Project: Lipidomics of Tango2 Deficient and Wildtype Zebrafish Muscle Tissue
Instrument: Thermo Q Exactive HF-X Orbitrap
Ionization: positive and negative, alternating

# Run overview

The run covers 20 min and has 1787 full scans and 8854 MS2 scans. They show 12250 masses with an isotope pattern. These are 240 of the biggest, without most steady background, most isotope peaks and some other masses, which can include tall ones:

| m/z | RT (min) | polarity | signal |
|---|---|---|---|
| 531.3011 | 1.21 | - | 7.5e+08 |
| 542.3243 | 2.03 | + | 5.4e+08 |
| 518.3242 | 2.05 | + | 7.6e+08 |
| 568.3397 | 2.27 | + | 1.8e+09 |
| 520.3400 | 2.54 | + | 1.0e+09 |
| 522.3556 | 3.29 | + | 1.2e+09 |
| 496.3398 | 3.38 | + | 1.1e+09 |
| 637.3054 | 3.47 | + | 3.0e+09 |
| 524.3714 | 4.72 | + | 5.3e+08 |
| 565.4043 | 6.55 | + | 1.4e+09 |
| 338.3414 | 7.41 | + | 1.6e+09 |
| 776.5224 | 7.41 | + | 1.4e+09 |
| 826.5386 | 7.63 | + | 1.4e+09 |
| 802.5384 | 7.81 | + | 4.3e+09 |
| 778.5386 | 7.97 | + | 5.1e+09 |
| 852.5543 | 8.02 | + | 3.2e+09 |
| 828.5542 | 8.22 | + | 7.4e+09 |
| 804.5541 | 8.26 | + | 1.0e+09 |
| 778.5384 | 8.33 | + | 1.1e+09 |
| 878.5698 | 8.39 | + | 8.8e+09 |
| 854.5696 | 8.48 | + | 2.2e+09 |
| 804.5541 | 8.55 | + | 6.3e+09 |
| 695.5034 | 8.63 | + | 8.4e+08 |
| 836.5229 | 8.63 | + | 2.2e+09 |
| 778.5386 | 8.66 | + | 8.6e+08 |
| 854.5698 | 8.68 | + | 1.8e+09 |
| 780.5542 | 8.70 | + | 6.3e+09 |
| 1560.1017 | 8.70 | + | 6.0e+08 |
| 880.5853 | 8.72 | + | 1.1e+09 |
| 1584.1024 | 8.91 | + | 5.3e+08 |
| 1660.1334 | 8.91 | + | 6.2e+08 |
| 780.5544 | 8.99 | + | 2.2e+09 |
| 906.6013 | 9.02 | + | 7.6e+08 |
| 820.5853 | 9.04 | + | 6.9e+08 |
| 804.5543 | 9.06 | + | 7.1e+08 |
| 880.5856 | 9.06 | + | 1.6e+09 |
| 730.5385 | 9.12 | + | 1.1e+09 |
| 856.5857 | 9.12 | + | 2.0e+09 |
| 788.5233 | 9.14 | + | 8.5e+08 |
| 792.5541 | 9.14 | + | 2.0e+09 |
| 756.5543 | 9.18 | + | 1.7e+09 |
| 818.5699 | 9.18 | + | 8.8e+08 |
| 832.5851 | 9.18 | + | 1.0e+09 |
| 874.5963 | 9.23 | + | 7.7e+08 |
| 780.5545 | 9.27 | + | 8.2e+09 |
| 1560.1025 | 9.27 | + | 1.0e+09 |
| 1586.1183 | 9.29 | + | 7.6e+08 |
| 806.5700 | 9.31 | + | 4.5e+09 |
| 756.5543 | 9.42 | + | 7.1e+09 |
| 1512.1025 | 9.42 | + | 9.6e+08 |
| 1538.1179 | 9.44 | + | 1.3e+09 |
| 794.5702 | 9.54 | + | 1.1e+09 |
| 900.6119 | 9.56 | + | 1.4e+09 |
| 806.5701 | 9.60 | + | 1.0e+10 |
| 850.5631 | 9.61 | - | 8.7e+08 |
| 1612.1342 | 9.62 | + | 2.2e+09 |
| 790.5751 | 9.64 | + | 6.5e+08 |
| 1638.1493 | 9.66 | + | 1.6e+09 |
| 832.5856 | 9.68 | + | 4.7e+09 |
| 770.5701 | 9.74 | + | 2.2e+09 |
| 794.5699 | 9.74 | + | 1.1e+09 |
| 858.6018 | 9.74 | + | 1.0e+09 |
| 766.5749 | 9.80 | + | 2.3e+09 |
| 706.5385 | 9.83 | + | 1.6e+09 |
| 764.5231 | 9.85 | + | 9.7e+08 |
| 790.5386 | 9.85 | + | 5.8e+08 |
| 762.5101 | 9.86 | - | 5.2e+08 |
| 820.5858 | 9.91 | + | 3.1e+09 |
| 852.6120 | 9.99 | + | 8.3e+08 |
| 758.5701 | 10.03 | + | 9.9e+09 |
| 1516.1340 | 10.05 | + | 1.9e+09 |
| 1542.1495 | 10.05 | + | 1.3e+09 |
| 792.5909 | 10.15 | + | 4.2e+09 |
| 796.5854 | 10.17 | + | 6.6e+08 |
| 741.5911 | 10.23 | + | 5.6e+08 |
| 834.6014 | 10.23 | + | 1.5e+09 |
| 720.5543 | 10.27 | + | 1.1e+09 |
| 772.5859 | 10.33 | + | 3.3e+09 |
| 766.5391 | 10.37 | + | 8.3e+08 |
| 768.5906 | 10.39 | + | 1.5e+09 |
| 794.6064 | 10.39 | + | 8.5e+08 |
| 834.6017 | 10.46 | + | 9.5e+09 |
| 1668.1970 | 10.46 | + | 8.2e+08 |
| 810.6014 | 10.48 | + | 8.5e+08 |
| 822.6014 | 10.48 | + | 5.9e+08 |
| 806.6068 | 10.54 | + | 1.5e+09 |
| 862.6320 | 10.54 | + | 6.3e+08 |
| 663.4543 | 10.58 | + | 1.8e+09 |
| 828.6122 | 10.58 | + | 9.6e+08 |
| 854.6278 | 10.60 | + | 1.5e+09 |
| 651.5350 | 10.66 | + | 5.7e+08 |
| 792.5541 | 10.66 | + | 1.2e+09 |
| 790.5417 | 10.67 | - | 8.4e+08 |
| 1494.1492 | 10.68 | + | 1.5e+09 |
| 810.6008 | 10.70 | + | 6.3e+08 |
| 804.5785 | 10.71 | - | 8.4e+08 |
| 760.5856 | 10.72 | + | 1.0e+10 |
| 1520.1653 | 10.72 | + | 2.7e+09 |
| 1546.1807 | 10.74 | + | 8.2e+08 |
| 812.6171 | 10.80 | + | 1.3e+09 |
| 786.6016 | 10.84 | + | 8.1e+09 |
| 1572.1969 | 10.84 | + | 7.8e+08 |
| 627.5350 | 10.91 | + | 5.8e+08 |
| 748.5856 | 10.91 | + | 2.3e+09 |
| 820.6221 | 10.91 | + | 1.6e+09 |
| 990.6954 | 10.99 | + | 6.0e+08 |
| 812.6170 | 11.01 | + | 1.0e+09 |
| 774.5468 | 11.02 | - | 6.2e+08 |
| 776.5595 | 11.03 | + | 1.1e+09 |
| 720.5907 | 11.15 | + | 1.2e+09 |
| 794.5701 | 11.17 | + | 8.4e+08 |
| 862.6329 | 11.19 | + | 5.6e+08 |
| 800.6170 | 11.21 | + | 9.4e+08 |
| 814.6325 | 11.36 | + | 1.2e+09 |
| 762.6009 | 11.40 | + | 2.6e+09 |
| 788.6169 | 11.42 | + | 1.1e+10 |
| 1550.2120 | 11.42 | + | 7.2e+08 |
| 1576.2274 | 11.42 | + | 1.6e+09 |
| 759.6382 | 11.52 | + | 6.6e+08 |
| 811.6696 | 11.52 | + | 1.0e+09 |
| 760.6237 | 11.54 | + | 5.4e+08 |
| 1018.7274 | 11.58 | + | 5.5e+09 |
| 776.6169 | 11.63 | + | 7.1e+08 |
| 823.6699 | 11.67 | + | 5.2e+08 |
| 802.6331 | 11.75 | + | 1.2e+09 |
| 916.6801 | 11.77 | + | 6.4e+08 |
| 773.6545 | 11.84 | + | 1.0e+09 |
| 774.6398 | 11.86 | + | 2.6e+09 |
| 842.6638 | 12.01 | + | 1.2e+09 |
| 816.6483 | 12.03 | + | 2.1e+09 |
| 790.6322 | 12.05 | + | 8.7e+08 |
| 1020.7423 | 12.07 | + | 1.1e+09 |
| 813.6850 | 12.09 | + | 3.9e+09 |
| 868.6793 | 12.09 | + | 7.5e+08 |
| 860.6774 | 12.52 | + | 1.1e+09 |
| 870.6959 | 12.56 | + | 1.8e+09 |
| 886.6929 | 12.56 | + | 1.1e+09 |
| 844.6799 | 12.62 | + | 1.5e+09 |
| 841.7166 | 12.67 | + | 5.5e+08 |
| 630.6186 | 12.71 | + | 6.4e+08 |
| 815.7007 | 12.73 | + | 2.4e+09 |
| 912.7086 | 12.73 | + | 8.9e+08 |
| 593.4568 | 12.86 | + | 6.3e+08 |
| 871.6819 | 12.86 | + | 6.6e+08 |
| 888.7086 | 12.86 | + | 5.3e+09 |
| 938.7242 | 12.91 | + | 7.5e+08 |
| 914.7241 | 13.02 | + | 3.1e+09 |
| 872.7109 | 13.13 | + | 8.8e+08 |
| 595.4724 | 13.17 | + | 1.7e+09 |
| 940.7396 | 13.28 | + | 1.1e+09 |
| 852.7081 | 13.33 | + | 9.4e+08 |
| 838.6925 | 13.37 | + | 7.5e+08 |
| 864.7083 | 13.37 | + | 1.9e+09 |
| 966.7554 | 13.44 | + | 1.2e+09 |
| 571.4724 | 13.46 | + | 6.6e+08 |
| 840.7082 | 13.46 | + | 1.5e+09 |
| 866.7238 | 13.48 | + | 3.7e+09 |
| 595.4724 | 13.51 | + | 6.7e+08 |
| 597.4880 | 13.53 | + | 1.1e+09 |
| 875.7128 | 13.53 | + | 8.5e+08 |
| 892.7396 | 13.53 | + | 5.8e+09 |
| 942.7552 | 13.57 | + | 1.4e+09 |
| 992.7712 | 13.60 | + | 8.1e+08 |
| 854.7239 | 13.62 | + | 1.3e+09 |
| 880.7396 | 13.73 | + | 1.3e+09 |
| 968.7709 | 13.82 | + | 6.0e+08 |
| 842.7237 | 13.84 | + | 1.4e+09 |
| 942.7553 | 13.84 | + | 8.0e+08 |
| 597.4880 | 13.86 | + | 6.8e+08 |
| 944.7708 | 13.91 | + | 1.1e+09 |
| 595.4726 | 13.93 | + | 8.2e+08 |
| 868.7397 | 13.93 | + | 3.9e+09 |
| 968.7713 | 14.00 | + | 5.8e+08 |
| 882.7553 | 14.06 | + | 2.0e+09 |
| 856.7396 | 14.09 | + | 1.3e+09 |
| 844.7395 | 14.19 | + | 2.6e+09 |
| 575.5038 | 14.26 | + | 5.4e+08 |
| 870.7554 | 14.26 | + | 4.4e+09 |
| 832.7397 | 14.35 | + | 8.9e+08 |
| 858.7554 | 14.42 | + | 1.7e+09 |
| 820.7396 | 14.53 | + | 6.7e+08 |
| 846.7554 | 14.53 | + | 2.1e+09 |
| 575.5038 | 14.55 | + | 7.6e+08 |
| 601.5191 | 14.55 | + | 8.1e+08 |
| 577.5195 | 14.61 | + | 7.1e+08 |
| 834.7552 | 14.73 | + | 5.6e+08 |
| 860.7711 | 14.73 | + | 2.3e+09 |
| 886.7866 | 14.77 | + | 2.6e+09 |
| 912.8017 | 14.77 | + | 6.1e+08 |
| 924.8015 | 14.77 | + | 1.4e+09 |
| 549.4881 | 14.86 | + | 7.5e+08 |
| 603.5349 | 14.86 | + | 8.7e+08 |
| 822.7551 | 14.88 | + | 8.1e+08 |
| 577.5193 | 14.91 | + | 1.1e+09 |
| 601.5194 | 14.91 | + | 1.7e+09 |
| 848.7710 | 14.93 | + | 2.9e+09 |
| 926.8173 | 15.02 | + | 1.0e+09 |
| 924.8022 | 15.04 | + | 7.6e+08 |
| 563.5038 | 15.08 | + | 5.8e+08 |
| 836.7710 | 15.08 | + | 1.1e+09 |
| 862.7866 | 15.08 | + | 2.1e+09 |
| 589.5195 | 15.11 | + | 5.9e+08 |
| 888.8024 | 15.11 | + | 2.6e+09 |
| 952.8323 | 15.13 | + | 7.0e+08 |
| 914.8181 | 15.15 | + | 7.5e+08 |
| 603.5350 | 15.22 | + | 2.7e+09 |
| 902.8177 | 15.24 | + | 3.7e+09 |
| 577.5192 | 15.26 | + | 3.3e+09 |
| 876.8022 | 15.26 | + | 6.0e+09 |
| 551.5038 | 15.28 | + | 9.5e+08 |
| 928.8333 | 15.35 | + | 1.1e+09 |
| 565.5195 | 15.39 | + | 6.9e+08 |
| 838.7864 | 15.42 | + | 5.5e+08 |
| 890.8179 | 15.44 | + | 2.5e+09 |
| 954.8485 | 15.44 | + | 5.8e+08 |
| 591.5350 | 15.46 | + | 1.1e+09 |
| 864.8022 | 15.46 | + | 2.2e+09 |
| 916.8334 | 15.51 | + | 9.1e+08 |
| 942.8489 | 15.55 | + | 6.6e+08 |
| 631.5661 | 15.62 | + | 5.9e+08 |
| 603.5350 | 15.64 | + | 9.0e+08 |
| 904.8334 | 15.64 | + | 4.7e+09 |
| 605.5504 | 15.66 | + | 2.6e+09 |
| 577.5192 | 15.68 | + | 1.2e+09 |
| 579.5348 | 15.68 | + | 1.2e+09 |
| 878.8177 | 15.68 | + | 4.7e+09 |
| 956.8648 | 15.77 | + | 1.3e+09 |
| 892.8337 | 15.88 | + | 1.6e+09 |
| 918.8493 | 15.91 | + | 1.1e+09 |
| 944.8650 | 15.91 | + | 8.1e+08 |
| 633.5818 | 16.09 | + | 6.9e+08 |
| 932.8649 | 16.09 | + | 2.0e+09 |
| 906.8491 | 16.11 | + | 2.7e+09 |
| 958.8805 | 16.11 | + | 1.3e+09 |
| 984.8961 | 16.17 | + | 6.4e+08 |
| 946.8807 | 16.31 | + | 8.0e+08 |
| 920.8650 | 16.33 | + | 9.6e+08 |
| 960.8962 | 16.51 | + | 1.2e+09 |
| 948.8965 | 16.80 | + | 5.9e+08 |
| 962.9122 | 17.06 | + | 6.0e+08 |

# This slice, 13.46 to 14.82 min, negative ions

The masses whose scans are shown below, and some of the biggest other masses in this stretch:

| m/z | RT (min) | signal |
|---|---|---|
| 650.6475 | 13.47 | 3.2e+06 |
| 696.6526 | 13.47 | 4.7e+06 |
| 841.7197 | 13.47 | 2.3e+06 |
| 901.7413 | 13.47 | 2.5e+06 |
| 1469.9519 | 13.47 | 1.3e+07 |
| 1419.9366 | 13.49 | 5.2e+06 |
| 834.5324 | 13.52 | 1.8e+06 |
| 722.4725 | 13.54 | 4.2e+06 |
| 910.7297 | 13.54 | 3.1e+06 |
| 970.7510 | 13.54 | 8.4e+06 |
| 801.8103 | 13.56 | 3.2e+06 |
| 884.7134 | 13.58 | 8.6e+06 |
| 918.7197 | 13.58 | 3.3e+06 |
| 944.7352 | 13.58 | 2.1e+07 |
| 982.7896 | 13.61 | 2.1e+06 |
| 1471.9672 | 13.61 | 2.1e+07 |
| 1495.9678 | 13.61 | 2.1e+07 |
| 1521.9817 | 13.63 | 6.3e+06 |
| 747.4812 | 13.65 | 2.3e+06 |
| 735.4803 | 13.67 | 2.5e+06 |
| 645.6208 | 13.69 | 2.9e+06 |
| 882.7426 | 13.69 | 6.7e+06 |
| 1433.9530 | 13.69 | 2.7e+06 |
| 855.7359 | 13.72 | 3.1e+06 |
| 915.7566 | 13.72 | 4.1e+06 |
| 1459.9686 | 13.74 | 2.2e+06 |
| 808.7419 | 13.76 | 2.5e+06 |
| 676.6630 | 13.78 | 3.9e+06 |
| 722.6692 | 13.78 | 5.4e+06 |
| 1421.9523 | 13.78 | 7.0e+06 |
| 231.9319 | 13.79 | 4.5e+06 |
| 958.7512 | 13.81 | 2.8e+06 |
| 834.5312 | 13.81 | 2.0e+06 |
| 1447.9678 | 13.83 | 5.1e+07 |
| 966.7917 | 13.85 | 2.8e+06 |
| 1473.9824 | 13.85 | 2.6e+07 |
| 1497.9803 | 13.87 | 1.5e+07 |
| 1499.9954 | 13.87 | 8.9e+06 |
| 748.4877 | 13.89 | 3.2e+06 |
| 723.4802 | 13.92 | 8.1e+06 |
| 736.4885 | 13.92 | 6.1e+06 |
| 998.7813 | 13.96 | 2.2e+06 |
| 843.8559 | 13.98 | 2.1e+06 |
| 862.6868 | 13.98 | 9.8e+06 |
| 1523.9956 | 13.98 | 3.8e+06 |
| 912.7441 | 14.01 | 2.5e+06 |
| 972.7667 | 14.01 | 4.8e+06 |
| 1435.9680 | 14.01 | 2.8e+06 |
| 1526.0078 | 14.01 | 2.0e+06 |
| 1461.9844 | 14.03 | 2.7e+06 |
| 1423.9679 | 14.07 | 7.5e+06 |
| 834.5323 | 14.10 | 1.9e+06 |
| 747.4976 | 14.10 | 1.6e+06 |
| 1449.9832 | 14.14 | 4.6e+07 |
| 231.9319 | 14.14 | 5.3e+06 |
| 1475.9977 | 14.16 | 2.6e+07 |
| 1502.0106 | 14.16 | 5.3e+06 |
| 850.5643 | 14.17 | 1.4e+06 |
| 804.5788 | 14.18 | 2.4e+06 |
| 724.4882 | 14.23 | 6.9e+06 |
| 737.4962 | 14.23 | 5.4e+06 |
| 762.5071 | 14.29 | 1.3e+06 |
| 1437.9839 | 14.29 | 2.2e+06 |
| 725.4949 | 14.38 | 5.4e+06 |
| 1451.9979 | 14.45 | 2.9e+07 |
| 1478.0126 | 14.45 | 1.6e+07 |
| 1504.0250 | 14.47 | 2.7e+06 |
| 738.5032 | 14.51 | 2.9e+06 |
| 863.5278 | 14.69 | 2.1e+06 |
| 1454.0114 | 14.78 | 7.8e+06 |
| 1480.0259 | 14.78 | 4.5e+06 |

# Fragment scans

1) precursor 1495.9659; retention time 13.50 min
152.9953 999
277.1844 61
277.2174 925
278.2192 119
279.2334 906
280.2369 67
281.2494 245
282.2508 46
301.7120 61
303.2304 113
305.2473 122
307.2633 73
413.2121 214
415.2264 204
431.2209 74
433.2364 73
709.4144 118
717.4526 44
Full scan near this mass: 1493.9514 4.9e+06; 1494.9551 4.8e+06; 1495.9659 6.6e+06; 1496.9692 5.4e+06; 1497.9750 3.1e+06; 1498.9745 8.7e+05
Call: Ion formula probably C85H141O17P2-.

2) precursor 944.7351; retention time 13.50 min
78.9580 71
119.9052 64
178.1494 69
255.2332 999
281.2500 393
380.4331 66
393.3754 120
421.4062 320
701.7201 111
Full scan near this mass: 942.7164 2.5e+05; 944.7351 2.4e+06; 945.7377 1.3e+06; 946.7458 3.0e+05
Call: C53H103NO10P-; most likely C52H102NO8P as [M+HCOO]-. No structure assigned. Class: Glycerophospholipids. A better scan would help confirm this.
Fragment ions: 255.2332 C16H31O2- | 281.2500 C18H33O2- | 393.3754 C26H49O2- | 421.4062 C28H53O2- | 701.7201 C48H93O2-

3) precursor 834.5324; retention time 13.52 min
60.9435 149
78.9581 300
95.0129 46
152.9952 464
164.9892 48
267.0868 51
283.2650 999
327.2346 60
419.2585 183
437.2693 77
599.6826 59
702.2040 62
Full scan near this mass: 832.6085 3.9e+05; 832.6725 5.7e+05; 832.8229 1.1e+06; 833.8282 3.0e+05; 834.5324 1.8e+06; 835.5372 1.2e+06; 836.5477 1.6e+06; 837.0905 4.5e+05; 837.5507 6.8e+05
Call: C46H77NO10P-; most likely C46H78NO10P as [M-H]-. No structure assigned. Class: Glycerophospholipids. A better scan would help confirm this.
Fragment ions: 283.2650 C18H35O2- | 327.2346 C22H31O2- | 419.2585 C21H40O6P- | 437.2693 C21H42O7P-

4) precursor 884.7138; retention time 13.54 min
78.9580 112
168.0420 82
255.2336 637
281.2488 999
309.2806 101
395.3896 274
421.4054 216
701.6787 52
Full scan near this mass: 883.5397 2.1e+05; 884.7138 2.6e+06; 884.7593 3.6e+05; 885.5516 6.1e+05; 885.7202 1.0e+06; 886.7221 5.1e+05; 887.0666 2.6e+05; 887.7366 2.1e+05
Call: Ion formula probably C51H99NO8P-.

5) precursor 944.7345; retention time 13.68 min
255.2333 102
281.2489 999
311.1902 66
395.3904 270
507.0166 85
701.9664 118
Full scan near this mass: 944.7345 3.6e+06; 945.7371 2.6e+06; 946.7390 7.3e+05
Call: C53H103NO10P-; most likely C52H102NO8P as [M+HCOO]-. No structure assigned. Class: Glycerophospholipids.
Fragment ions: 255.2333 C16H31O2- | 281.2489 C18H33O2- | 395.3904 C26H51O2-

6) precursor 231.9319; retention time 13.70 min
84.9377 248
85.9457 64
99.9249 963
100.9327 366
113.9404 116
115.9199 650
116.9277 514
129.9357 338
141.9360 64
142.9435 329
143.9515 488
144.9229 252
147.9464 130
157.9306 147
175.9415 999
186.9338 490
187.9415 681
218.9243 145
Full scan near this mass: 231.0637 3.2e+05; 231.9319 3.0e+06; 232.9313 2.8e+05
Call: Reads as inorganic or metal-containing ion.

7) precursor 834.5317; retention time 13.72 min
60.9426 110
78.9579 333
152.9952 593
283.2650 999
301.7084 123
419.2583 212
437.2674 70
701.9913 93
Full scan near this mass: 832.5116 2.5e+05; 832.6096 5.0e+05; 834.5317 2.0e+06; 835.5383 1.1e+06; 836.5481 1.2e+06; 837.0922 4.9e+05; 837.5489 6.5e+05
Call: C46H77NO10P-; most likely C46H78NO10P as [M-H]-. No structure assigned. Class: Glycerophospholipids. A better scan would help confirm this.
Fragment ions: 283.2650 C18H35O2- | 419.2583 C21H40O6P-

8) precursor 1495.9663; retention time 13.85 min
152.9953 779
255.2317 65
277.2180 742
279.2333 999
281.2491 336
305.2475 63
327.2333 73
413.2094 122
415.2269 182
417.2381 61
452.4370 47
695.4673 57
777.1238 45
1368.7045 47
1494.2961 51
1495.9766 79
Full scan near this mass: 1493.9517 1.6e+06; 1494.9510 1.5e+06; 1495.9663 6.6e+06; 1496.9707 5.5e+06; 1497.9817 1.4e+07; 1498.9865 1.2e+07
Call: Ion formula probably C83H142NaO17P2-. This ion alone may not settle the call.
Fragment ions: 277.2180 C18H29O2- | 279.2333 C18H31O2- | 281.2491 C18H33O2- | 305.2475 C18H34NaO2- | 413.2094 C19H35NaO6P- | 1495.9766 C83H142NaO17P2- precursor

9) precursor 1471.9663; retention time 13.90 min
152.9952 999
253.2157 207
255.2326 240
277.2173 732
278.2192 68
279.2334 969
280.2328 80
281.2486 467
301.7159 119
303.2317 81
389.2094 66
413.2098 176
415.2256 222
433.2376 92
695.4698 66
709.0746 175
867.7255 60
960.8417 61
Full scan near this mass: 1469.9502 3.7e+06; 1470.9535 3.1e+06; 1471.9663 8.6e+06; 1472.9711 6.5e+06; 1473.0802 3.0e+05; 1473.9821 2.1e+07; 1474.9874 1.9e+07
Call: Ion formula probably C83H141O17P2-.

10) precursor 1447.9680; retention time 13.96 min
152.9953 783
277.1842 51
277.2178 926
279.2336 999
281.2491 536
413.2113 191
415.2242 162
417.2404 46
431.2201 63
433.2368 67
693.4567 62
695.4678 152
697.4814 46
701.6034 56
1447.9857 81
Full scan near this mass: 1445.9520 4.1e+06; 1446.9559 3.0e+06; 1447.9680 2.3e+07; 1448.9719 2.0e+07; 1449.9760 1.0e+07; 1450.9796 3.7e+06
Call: C81H141O17P2-; most likely C81H142O17P2 as [M-H]-. No structure assigned. Class: Glycerophospholipids.
Fragment ions: 277.2178 C18H29O2- | 279.2336 C18H31O2- | 281.2491 C18H33O2- | 413.2113 C21H34O6P- | 433.2368 C21H38O7P- | 1447.9857 C81H141O17P2- precursor

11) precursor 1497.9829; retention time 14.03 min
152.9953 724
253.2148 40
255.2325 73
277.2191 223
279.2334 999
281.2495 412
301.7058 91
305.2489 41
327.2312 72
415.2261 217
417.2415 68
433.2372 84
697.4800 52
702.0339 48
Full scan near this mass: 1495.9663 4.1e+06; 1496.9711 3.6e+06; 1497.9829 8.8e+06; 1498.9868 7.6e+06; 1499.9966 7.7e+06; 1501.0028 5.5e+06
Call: Ion formula probably C85H143O17P2-.
Fragment ions: 277.2191 C18H29O2- | 279.2334 C18H31O2- | 281.2495 C18H33O2- | 305.2489 C20H33O2- | 327.2312 C15H36O5P- | 415.2261 C21H36O6P- | 417.2415 C21H38O6P- | 433.2372 C21H38O7P-

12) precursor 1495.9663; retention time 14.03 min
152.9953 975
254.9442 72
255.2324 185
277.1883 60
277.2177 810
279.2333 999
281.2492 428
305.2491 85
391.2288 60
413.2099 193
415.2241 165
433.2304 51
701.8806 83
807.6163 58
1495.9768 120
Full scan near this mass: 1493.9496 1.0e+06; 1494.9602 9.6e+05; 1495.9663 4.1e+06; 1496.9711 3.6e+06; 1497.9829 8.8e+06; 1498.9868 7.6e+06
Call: Ion formula probably C83H142NaO17P2-. This ion alone may not settle the call.
Fragment ions: 277.2177 C18H29O2- | 279.2333 C18H31O2- | 281.2492 C18H33O2- | 305.2491 C20H33O2- | 391.2288 C26H31O3- | 413.2099 C19H35NaO6P- | 415.2241 C19H37NaO6P- | 1495.9768 C83H142NaO17P2- precursor

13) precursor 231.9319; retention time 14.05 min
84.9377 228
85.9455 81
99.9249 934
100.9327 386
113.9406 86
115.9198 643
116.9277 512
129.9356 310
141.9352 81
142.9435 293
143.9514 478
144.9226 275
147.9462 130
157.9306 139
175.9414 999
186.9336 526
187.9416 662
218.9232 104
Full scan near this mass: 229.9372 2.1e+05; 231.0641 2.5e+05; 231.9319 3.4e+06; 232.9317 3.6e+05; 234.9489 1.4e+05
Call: Reads as inorganic or metal-containing ion.

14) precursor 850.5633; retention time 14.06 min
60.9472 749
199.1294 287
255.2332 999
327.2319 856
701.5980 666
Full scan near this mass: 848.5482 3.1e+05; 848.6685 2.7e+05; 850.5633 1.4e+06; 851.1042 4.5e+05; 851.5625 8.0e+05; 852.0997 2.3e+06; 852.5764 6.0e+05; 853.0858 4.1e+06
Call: Tentatively the lipid PC 38:6 (C46H80NO8P, [M+HCOO]-).
Fragment ions: 255.2332 C16H31O2- | 327.2319 C15H36O5P-

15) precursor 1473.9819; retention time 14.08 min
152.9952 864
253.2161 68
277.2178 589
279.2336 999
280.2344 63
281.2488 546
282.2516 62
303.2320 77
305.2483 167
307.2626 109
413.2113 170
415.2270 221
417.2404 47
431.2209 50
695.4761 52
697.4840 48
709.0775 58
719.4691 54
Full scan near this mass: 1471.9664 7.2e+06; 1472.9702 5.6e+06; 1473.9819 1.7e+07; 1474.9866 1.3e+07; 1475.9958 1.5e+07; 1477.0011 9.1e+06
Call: C83H143O17P2-; most likely C83H144O17P2 as [M-H]-. No structure assigned.
Fragment ions: 277.2178 C18H29O2- | 279.2336 C18H31O2- | 281.2488 C18H33O2- | 413.2113 C21H34O6P- | 415.2270 C21H36O6P- | 431.2209 C21H36O7P-

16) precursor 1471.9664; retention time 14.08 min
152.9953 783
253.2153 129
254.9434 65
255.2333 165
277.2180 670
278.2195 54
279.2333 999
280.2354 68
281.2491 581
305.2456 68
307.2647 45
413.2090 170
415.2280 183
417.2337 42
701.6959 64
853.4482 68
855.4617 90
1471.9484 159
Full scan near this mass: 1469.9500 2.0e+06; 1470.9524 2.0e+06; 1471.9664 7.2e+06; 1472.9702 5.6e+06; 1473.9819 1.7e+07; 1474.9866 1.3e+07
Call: Ion formula probably C83H141O17P2-. Class: Glycerophospholipids.
Fragment ions: 255.2333 C16H31O2- | 277.2180 C18H29O2- | 279.2333 C18H31O2- | 281.2491 C18H33O2- | 307.2647 C20H35O2- | 415.2280 C21H36O6P-

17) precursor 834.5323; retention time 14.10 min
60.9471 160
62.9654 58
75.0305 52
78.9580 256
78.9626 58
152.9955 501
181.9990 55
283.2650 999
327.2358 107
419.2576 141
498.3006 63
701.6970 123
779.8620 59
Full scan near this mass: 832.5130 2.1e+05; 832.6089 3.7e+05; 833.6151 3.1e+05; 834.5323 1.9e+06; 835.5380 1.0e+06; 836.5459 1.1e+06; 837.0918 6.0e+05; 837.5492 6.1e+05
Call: C46H77NO10P-; most likely C46H78NO10P as [M-H]-. No structure assigned. Class: Glycerophospholipids. A better scan would help confirm this.
Fragment ions: 283.2650 C18H35O2- | 419.2576 C21H40O6P- | 498.3006 C26H45NO6P-

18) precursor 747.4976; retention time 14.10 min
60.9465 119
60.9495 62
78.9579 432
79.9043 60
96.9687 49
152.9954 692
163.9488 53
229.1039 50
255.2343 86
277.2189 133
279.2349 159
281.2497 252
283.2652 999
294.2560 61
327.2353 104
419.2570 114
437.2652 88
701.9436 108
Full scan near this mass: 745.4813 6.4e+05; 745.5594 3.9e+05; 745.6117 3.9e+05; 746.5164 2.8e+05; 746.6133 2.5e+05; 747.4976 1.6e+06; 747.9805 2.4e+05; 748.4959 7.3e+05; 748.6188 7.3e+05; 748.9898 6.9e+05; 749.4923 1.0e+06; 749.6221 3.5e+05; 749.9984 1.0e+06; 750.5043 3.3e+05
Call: The fragments point to phosphatidic acid: PA 18:0_22:6, C43H73O8P, [M-H]-.
Fragment ions: 229.1039 C18H13- | 255.2343 C16H31O2- | 277.2189 C18H29O2- | 279.2349 C18H31O2- | 281.2497 C18H33O2- | 283.2652 C18H35O2- | 327.2353 C22H31O2-

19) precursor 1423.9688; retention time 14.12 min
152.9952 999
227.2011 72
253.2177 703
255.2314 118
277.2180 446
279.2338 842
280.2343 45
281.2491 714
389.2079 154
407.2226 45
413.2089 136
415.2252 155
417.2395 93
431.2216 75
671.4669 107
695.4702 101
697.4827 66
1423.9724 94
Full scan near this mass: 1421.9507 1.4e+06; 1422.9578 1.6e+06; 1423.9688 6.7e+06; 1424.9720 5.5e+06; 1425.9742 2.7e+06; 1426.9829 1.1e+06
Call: Ion formula probably C79H141O17P2-.
Fragment ions: 253.2177 C16H29O2- | 277.2180 C18H29O2- | 279.2338 C18H31O2- | 281.2491 C18H33O2- | 407.2226 C19H36O7P- | 431.2216 C21H36O7P- | 1423.9724 C79H141O17P2- precursor

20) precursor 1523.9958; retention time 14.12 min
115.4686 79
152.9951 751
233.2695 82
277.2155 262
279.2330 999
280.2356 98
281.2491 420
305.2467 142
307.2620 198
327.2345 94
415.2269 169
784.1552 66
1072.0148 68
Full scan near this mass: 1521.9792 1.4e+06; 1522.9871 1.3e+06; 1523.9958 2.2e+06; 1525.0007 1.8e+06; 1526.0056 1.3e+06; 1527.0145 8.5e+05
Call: Ion formula probably C87H145O17P2-.

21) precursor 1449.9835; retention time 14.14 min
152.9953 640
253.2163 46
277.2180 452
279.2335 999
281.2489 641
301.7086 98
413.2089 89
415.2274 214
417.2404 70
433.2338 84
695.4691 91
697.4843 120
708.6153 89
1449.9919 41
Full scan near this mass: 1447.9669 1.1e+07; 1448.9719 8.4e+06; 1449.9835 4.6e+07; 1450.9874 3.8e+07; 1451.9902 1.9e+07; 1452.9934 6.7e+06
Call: C81H143O17P2-; most likely C81H144O17P2 as [M-H]-. No structure assigned. Class: Glycerophospholipids. A better scan would help confirm this.
Fragment ions: 277.2180 C18H29O2- | 279.2335 C18H31O2- | 281.2489 C18H33O2- | 415.2274 C21H36O6P- | 1449.9919 C81H143O17P2- precursor

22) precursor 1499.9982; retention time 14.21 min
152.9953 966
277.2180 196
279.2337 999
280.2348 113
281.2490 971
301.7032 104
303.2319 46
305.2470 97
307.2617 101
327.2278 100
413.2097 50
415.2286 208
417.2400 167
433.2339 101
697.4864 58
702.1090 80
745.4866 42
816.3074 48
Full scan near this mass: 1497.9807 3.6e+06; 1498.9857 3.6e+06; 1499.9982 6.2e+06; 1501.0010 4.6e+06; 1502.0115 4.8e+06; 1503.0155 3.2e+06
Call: Ion formula probably C85H145O17P2-. Class: Glycerophospholipids. A better scan would help confirm this.
Fragment ions: 277.2180 C18H29O2- | 279.2337 C18H31O2- | 281.2490 C18H33O2-

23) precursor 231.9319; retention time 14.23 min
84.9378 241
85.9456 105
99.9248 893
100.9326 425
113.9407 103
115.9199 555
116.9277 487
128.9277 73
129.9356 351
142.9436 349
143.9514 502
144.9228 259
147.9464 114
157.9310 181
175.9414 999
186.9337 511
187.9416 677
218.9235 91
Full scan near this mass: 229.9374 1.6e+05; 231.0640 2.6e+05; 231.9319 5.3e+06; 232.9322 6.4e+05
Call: Reads as inorganic or metal-containing ion.

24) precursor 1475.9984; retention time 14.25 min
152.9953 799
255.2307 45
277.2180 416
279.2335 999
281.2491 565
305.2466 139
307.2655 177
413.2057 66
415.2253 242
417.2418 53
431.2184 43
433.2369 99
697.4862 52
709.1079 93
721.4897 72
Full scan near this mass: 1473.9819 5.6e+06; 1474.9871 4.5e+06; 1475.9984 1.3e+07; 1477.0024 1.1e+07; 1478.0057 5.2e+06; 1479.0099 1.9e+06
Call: C83H145O17P2-; most likely C83H146O17P2 as [M-H]-. No structure assigned. Class: Glycerophospholipids.
Fragment ions: 277.2180 C18H29O2- | 279.2335 C18H31O2- | 281.2491 C18H33O2- | 307.2655 C20H35O2- | 417.2418 C21H38O6P- | 433.2369 C21H38O7P-

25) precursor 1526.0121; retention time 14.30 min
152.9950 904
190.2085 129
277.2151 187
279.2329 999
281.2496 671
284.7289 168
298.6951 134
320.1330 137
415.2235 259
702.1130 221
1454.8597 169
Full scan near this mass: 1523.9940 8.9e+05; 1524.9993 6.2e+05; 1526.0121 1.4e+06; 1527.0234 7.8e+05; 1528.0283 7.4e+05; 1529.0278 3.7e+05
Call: Ion formula probably C87H147O17P2-.

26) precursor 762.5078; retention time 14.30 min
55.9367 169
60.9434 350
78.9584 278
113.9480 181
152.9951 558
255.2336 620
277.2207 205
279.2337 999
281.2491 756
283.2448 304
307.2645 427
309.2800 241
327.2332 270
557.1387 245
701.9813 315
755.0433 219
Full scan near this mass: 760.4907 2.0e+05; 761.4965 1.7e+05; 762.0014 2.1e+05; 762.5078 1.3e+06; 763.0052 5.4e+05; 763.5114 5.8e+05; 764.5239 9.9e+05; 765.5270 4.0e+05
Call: Probably PE 38:6, C43H74NO8P, as [M-H]-.

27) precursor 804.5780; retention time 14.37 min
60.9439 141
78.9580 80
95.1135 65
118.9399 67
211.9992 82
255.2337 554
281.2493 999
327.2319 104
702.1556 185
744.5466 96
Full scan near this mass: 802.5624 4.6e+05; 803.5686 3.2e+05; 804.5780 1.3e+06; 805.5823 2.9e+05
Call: Probably PC 34:1, C42H82NO8P, as [M+HCOO]-.
Fragment ions: 255.2337 C16H31O2- | 281.2493 C18H33O2- | 327.2319 C15H36O5P-

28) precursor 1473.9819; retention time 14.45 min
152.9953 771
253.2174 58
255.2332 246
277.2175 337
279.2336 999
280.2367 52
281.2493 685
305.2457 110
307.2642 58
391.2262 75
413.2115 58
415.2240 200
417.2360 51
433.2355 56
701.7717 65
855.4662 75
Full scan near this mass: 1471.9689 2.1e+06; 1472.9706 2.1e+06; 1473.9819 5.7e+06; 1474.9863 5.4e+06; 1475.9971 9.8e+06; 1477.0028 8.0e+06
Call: Ion formula probably C83H143O17P2-. Class: Glycerophospholipids.
Fragment ions: 255.2332 C16H31O2- | 279.2336 C18H31O2- | 281.2493 C18H33O2- | 391.2262 C19H36O6P- | 413.2115 C21H34O6P-

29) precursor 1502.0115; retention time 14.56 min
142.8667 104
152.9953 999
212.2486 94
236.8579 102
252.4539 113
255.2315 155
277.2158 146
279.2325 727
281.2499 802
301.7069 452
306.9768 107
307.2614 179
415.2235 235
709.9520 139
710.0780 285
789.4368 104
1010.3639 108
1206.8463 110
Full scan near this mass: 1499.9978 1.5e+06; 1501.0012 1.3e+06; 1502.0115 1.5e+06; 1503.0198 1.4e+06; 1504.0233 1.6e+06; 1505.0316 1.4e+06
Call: Ion formula probably C85H147O17P2-. A better scan would help confirm this.

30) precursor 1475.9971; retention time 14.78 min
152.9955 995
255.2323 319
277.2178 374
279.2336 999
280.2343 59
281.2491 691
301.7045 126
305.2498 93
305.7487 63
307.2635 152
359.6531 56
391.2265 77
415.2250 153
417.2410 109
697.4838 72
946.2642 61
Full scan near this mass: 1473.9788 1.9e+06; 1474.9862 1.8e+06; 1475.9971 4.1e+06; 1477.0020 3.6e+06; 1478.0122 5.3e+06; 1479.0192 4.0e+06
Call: C83H145O17P2-; most likely C83H146O17P2 as [M-H]-. No structure assigned. Class: Glycerophospholipids.
Fragment ions: 277.2178 C18H29O2- | 279.2336 C18H31O2- | 281.2491 C18H33O2- | 305.2498 C20H33O2- | 391.2265 C19H36O6P-

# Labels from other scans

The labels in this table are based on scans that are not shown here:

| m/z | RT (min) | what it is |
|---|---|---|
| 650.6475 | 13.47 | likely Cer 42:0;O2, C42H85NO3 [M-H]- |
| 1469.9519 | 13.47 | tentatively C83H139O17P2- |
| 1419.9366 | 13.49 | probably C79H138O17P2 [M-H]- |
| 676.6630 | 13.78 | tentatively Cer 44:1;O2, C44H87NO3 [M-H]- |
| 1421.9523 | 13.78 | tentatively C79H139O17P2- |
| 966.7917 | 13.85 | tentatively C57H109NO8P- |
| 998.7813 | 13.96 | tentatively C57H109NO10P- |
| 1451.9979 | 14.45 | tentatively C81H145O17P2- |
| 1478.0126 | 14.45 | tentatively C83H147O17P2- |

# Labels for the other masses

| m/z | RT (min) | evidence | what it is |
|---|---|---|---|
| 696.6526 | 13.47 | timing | probably [M+HCOO]- of the molecule that gives 650.6475 (likely Cer 42:0;O2) |
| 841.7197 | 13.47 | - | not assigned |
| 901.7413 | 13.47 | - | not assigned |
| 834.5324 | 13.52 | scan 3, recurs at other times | probably C46H78NO10P [M-H]- (perhaps background, or a peak's tail) |
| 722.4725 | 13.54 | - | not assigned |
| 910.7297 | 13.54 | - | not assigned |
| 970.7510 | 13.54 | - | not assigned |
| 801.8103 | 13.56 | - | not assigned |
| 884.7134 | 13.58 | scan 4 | tentatively C51H99NO8P- |
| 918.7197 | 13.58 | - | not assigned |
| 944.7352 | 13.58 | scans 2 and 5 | probably C52H102NO8P [M+HCOO]- |
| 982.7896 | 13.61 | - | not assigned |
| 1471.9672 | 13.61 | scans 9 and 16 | tentatively C83H141O17P2- |
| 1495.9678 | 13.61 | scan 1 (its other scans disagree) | tentatively C85H141O17P2- |
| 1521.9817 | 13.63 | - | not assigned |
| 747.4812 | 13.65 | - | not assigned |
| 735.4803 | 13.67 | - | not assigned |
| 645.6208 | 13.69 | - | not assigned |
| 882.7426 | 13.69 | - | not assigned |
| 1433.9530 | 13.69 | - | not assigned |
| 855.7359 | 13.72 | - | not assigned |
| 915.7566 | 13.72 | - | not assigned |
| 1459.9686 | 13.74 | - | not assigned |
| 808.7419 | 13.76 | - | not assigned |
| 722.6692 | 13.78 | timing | probably [M+HCOO]- of the molecule that gives 676.6630 (tentatively Cer 44:1;O2) |
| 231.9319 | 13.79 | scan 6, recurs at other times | probably an inorganic or metal-containing ion (perhaps background, or a peak's tail) |
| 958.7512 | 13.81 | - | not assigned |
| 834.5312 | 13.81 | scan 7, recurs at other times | probably C46H78NO10P [M-H]- (perhaps background, or a peak's tail) |
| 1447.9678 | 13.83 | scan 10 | probably C81H142O17P2 [M-H]- |
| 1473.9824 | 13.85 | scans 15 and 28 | probably C83H144O17P2 [M-H]- |
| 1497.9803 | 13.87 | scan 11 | tentatively C85H143O17P2- |
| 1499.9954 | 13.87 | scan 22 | tentatively C85H145O17P2- |
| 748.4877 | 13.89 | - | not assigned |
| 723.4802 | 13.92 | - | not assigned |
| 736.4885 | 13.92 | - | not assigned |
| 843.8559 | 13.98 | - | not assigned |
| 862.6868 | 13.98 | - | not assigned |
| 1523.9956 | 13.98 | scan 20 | tentatively C87H145O17P2- |
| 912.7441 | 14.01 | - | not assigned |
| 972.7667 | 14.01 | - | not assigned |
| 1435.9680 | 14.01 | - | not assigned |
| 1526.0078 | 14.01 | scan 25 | tentatively C87H147O17P2- |
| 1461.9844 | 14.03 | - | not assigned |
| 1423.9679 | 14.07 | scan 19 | tentatively C79H141O17P2- |
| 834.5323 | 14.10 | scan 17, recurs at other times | probably C46H78NO10P [M-H]- (perhaps background, or a peak's tail) |
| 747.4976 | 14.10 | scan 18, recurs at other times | PA 18:0_22:6, C43H73O8P [M-H]- (perhaps background, or a peak's tail) |
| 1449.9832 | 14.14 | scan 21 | probably C81H144O17P2 [M-H]- |
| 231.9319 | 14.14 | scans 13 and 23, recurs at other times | probably an inorganic or metal-containing ion (perhaps background, or a peak's tail) |
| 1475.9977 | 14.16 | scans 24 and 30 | probably C83H146O17P2 [M-H]- |
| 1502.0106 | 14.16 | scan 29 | tentatively C85H147O17P2- |
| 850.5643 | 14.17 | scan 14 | tentatively PC 38:6, C46H80NO8P [M+HCOO]- |
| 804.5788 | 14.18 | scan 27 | likely PC 34:1, C42H82NO8P [M+HCOO]- |
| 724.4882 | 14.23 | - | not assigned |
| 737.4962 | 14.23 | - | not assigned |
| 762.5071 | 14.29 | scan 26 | likely PE 38:6, C43H74NO8P [M-H]- |
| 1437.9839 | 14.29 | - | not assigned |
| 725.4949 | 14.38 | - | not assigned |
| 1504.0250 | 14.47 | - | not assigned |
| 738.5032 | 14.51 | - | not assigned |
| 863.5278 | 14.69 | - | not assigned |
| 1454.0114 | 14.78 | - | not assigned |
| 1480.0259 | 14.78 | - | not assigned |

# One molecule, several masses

- At 13.47 min, 2 masses probably come from one molecule, likely Cer 42:0;O2 (C42H85NO3): 650.6475 [M-H]- and 696.6526 [M+HCOO]-.
- At 13.78 min, 2 masses probably come from one molecule, tentatively Cer 44:1;O2 (C44H87NO3): 676.6630 [M-H]- and 722.6692 [M+HCOO]-.